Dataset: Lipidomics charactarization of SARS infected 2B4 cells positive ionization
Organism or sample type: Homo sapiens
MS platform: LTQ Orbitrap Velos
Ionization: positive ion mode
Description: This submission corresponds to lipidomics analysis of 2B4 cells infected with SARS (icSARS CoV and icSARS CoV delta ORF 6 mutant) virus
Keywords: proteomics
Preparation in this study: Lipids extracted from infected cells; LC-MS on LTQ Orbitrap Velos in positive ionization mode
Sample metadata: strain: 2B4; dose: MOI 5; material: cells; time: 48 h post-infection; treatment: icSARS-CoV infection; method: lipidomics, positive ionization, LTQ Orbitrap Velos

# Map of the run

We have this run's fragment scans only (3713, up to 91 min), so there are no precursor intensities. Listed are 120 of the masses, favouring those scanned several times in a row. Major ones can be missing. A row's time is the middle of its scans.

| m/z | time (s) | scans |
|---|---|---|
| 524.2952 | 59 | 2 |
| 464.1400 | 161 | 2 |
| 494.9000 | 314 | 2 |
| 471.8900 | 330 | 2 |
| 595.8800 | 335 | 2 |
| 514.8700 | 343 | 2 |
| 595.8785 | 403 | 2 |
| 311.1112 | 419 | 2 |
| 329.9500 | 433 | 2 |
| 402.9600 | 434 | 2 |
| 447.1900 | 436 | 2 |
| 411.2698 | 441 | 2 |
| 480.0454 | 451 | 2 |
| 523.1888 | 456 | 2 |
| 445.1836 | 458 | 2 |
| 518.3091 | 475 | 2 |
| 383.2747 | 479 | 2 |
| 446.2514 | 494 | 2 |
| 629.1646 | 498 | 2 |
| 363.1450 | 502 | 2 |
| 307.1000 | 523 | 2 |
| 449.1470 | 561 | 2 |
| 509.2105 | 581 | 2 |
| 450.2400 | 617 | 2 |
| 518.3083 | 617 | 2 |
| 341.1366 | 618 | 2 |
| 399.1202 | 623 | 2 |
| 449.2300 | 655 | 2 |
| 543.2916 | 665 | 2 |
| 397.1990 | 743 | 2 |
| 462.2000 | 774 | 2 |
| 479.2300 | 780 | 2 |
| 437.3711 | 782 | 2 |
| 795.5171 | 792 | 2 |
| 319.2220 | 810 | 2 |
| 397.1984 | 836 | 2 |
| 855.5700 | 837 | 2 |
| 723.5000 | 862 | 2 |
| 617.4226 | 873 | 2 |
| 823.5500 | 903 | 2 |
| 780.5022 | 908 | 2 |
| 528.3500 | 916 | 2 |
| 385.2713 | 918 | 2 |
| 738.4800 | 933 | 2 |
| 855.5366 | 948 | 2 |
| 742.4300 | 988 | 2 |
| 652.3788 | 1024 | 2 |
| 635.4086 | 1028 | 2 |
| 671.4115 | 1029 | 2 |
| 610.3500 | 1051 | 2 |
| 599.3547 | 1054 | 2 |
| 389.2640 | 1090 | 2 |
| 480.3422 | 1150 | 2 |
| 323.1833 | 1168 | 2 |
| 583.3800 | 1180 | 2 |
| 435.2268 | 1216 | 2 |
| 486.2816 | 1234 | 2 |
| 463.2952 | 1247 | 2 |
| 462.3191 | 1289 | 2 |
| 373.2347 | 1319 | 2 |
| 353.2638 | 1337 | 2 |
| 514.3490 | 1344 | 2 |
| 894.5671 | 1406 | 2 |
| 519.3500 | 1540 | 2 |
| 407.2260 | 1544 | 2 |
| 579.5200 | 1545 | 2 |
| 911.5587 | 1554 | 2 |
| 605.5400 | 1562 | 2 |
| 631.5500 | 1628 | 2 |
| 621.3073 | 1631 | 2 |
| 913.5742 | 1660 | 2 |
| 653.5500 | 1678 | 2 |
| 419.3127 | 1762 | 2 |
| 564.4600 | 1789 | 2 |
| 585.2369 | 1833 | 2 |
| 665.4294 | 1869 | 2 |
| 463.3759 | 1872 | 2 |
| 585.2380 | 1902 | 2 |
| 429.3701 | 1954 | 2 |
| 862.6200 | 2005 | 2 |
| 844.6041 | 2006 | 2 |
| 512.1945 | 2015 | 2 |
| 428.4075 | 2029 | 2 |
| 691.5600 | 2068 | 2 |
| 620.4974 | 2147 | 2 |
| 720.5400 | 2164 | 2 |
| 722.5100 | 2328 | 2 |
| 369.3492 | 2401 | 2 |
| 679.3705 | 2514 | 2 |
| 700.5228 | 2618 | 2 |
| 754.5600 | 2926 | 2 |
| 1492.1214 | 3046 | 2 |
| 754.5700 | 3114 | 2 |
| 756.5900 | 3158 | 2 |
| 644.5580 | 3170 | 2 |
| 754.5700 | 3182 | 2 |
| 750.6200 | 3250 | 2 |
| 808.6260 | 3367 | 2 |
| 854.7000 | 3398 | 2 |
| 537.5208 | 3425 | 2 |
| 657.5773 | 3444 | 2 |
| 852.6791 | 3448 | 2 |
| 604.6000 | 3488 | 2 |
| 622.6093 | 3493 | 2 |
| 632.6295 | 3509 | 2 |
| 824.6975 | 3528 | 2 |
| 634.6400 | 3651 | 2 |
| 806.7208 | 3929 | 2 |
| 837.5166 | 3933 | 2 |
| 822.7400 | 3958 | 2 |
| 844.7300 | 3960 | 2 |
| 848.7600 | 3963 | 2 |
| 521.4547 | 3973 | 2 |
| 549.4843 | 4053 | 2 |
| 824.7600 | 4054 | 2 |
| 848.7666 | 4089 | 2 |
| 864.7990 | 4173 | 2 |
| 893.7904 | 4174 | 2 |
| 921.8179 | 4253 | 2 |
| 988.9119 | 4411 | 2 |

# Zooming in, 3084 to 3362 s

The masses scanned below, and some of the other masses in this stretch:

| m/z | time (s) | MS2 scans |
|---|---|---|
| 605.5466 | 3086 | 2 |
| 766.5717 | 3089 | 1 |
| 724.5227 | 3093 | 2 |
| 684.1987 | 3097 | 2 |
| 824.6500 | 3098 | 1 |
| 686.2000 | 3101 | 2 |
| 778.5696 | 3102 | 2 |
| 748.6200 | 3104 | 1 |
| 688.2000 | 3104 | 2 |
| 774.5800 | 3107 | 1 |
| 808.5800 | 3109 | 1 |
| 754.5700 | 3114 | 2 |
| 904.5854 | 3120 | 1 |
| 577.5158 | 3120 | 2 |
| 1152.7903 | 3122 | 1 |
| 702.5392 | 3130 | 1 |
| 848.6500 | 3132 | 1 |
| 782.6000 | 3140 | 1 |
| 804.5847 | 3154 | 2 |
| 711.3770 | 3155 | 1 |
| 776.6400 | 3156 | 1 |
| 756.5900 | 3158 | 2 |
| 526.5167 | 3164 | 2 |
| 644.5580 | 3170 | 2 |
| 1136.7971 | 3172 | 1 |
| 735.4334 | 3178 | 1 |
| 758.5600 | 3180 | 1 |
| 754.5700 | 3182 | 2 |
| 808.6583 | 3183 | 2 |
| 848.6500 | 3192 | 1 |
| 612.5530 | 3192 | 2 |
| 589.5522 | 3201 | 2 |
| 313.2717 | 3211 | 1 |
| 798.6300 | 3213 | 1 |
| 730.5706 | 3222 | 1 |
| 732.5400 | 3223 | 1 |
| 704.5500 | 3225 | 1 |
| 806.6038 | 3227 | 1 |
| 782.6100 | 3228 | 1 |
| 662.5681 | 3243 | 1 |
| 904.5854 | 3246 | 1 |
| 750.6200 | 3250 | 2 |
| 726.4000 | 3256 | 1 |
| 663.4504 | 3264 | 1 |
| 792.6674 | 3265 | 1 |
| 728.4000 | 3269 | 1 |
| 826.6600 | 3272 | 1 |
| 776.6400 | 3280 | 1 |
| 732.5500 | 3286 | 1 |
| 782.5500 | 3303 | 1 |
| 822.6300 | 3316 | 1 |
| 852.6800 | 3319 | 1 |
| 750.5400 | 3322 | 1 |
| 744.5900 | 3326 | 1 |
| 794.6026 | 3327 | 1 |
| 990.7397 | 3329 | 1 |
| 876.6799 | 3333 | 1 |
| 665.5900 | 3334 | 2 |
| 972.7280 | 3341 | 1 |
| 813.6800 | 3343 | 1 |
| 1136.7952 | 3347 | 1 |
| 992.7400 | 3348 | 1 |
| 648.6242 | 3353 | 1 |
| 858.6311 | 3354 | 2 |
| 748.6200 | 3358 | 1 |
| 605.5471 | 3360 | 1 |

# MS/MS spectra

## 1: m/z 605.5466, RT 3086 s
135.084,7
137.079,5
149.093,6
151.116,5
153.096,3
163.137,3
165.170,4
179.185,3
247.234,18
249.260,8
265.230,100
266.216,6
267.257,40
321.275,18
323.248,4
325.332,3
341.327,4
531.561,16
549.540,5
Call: Ion formula C39H73O4+; adduct and structure open. This scan alone may not settle the call.

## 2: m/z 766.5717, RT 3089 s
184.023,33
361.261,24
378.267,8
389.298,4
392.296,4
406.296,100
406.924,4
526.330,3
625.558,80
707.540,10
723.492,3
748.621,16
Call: Ion formula probably C44H81NO7P+. This scan alone may not settle the call.

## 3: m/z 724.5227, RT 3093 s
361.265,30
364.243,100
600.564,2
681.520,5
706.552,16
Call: Ion formula probably C41H75NO7P+. This scan alone may not settle the call.

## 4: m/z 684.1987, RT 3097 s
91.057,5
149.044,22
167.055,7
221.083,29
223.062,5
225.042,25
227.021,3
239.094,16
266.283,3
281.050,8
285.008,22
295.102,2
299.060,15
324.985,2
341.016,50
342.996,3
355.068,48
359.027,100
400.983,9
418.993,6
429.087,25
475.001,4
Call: Reads as siloxane background ion.

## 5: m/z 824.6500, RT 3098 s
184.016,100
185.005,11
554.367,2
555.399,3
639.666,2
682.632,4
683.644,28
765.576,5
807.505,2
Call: Ion formula probably C48H91NO7P+. This scan alone may not settle the call.
Peak assignments:
  184.016 = C7H7NO3P+
  683.644 = C43H88O3P+
  765.576 = C45H82O7P+

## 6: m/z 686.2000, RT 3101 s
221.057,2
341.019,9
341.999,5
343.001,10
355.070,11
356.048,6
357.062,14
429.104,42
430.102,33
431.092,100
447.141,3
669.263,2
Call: Reads as siloxane background ion. This scan alone may not settle the call.

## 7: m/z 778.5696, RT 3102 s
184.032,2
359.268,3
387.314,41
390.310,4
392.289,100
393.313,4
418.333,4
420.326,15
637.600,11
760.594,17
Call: Ion formula probably C45H81NO7P+.
Peak assignments:
  390.310 = C21H45NO3P+
  392.289 = C20H43NO4P+
  393.313 = C28H41O+
  420.326 = C29H42NO+

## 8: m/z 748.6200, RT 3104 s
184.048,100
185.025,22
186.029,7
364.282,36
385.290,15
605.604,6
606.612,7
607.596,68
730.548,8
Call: Tentatively the lipid PE O-37:0 (C42H86NO7P, [M+H]+). This scan alone may not settle the call.
Peak assignments:
  364.282 = C22H38NO3+

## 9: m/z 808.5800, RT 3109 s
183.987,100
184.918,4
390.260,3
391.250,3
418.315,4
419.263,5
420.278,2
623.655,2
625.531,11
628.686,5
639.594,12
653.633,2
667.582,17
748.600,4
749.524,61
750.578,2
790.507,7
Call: Ion formula probably C46H83NO8P+.

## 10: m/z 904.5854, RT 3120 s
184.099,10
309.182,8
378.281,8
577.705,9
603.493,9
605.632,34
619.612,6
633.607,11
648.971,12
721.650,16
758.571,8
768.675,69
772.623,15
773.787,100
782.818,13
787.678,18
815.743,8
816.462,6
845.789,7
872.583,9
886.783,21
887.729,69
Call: Ion formula probably C47H87NO13P+. Some main peaks are unassigned, so the spectrum may be mixed.

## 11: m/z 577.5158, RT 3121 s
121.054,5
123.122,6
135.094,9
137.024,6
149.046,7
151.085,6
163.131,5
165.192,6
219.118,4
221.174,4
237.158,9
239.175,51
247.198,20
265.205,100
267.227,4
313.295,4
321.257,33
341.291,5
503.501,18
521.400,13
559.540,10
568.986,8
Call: Ion formula C37H69O4+; adduct and structure open. This scan alone may not settle the call.

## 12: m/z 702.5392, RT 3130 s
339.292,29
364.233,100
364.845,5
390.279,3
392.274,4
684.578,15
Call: Ion formula C39H77NO7P+; adduct and structure open. This scan alone may not settle the call.

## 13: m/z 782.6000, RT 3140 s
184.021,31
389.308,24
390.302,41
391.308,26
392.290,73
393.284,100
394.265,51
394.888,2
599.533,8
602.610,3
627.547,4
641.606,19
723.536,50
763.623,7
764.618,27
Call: Ion formula probably C45H85NO7P+.

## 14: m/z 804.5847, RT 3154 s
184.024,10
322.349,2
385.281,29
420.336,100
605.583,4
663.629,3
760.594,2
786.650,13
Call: Ion formula C47H83NO7P+; adduct and structure open. Class: Glycerophospholipids. This scan alone may not settle the call.

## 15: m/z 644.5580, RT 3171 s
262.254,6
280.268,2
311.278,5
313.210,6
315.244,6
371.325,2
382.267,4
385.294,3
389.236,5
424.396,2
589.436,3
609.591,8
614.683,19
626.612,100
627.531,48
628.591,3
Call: Ion formula probably C41H74NO4+. Some main peaks are unassigned, so the spectrum may be mixed.

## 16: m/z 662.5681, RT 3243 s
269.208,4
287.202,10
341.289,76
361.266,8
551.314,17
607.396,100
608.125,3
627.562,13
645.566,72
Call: Ion formula probably C41H76NO5+. Some main peaks are unassigned, so the spectrum may be mixed.

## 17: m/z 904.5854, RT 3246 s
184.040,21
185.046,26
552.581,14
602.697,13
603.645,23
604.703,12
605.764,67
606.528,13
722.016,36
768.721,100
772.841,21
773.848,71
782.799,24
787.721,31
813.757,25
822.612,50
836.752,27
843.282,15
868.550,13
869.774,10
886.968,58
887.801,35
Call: Ion formula probably C47H87NO13P+. Some main peaks are unassigned, so the spectrum may be mixed.

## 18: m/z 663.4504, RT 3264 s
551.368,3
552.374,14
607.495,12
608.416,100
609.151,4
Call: Ion formula C42H64O4P+; adduct and structure open. This scan alone may not settle the call.

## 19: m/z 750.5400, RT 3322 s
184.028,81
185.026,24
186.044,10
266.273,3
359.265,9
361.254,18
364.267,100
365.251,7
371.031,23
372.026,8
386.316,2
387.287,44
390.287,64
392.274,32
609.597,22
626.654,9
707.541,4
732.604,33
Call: Ion formula probably C43H77NO7P+.

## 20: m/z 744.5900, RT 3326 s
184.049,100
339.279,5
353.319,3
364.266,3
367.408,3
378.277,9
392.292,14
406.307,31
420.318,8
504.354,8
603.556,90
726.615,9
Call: Ion formula probably C42H83NO7P+. This scan alone may not settle the call.
Peak assignments:
  603.556 = C39H73NO3+•

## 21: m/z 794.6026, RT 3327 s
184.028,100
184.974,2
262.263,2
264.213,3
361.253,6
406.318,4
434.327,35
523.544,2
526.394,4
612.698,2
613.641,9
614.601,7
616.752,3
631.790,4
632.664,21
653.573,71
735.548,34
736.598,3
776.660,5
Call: Ion formula probably C46H85NO7P+. Class: Glycerophospholipids. This scan alone may not settle the call.
Peak assignments:
  184.028 = C8H9O3P+•

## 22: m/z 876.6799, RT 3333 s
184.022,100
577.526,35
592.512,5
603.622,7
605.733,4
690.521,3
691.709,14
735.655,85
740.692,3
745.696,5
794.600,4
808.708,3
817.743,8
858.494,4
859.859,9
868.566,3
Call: Ion formula probably C52H95NO7P+.

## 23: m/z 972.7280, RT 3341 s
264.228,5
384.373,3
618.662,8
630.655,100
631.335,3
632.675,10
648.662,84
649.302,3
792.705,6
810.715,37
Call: Ion formula probably C54H102NO13+. Class: Sphingolipids. This scan alone may not settle the call.
Peak assignments:
  648.662 = C43H86NO2+
  792.705 = C49H94NO6+
  810.715 = C49H96NO7+

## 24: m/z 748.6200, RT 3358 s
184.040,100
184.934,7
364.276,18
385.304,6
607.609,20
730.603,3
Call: Ion formula probably C42H87NO7P+. This scan alone may not settle the call.

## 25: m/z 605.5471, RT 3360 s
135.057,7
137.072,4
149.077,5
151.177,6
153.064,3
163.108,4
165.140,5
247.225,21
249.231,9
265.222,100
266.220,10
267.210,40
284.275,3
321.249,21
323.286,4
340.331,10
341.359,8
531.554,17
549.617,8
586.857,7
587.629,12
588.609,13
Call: Ion formula C39H73O4+; adduct and structure open. This scan alone may not settle the call.

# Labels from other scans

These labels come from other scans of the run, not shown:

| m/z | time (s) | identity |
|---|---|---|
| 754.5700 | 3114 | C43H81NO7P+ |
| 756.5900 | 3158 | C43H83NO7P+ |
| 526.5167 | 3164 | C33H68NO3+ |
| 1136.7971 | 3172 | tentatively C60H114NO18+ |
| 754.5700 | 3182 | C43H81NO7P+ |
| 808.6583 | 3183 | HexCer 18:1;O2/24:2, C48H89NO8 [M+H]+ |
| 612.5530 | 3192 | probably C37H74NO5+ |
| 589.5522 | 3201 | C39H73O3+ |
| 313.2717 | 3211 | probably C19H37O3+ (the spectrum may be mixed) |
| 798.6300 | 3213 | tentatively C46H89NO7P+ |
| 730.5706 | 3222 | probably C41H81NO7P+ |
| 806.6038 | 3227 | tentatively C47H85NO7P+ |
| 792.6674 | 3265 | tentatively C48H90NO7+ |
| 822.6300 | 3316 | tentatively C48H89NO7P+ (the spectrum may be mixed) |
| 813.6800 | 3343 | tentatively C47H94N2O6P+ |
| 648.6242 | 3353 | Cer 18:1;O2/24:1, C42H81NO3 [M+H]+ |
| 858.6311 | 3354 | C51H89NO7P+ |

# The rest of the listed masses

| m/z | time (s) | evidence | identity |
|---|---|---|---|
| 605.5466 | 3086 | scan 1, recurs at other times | probably C39H73O4+ (perhaps background, or a peak's tail) |
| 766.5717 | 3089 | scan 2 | tentatively C44H81NO7P+ |
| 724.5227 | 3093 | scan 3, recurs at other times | tentatively C41H75NO7P+ (perhaps background, or a peak's tail) |
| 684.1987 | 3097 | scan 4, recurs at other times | probably a siloxane background ion (perhaps background, or a peak's tail) |
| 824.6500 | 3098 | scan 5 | tentatively C48H91NO7P+ |
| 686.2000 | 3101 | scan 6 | probably a siloxane background ion |
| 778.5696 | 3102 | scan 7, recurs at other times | tentatively C45H81NO7P+ (perhaps background, or a peak's tail) |
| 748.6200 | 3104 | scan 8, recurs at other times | tentatively PE O-37:0, C42H86NO7P [M+H]+ (perhaps background, or a peak's tail) |
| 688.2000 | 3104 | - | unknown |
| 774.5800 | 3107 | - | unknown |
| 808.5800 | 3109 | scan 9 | tentatively C46H83NO8P+ |
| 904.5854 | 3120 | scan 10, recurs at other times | tentatively C47H87NO13P+ (the spectrum may be mixed) (perhaps background, or a peak's tail) |
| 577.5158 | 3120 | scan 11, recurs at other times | probably C37H69O4+ (perhaps background, or a peak's tail) |
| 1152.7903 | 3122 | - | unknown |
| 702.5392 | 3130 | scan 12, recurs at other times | probably C39H77NO7P+ (perhaps background, or a peak's tail) |
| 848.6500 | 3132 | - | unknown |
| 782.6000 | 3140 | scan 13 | tentatively C45H85NO7P+ |
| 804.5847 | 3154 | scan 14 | probably C47H83NO7P+ |
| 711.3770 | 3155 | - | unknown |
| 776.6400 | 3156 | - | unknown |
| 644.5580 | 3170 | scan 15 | tentatively C41H74NO4+ (the spectrum may be mixed) |
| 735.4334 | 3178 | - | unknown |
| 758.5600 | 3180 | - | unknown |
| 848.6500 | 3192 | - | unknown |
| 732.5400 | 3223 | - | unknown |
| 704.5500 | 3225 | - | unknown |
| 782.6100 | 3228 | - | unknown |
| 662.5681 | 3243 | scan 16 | tentatively C41H76NO5+ (the spectrum may be mixed) |
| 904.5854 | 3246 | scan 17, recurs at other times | tentatively C47H87NO13P+ (the spectrum may be mixed) (perhaps background, or a peak's tail) |
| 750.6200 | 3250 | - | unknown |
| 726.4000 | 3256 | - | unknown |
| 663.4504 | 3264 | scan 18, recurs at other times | probably C42H64O4P+ (perhaps background, or a peak's tail) |
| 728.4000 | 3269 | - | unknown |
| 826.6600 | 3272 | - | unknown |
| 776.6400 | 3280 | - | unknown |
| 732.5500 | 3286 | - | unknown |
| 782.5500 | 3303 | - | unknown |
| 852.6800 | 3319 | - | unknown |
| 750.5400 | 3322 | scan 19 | tentatively C43H77NO7P+ |
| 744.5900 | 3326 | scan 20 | tentatively C42H83NO7P+ |
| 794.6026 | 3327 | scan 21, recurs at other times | tentatively C46H85NO7P+ (perhaps background, or a peak's tail) |
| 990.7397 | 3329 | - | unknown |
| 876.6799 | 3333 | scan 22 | tentatively C52H95NO7P+ |
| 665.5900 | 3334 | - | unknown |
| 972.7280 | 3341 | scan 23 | tentatively C54H102NO13+ |
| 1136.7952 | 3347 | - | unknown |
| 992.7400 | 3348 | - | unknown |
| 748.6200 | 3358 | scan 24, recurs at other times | tentatively C42H87NO7P+ (perhaps background, or a peak's tail) |
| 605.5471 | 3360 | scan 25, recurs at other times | probably C39H73O4+ (perhaps background, or a peak's tail) |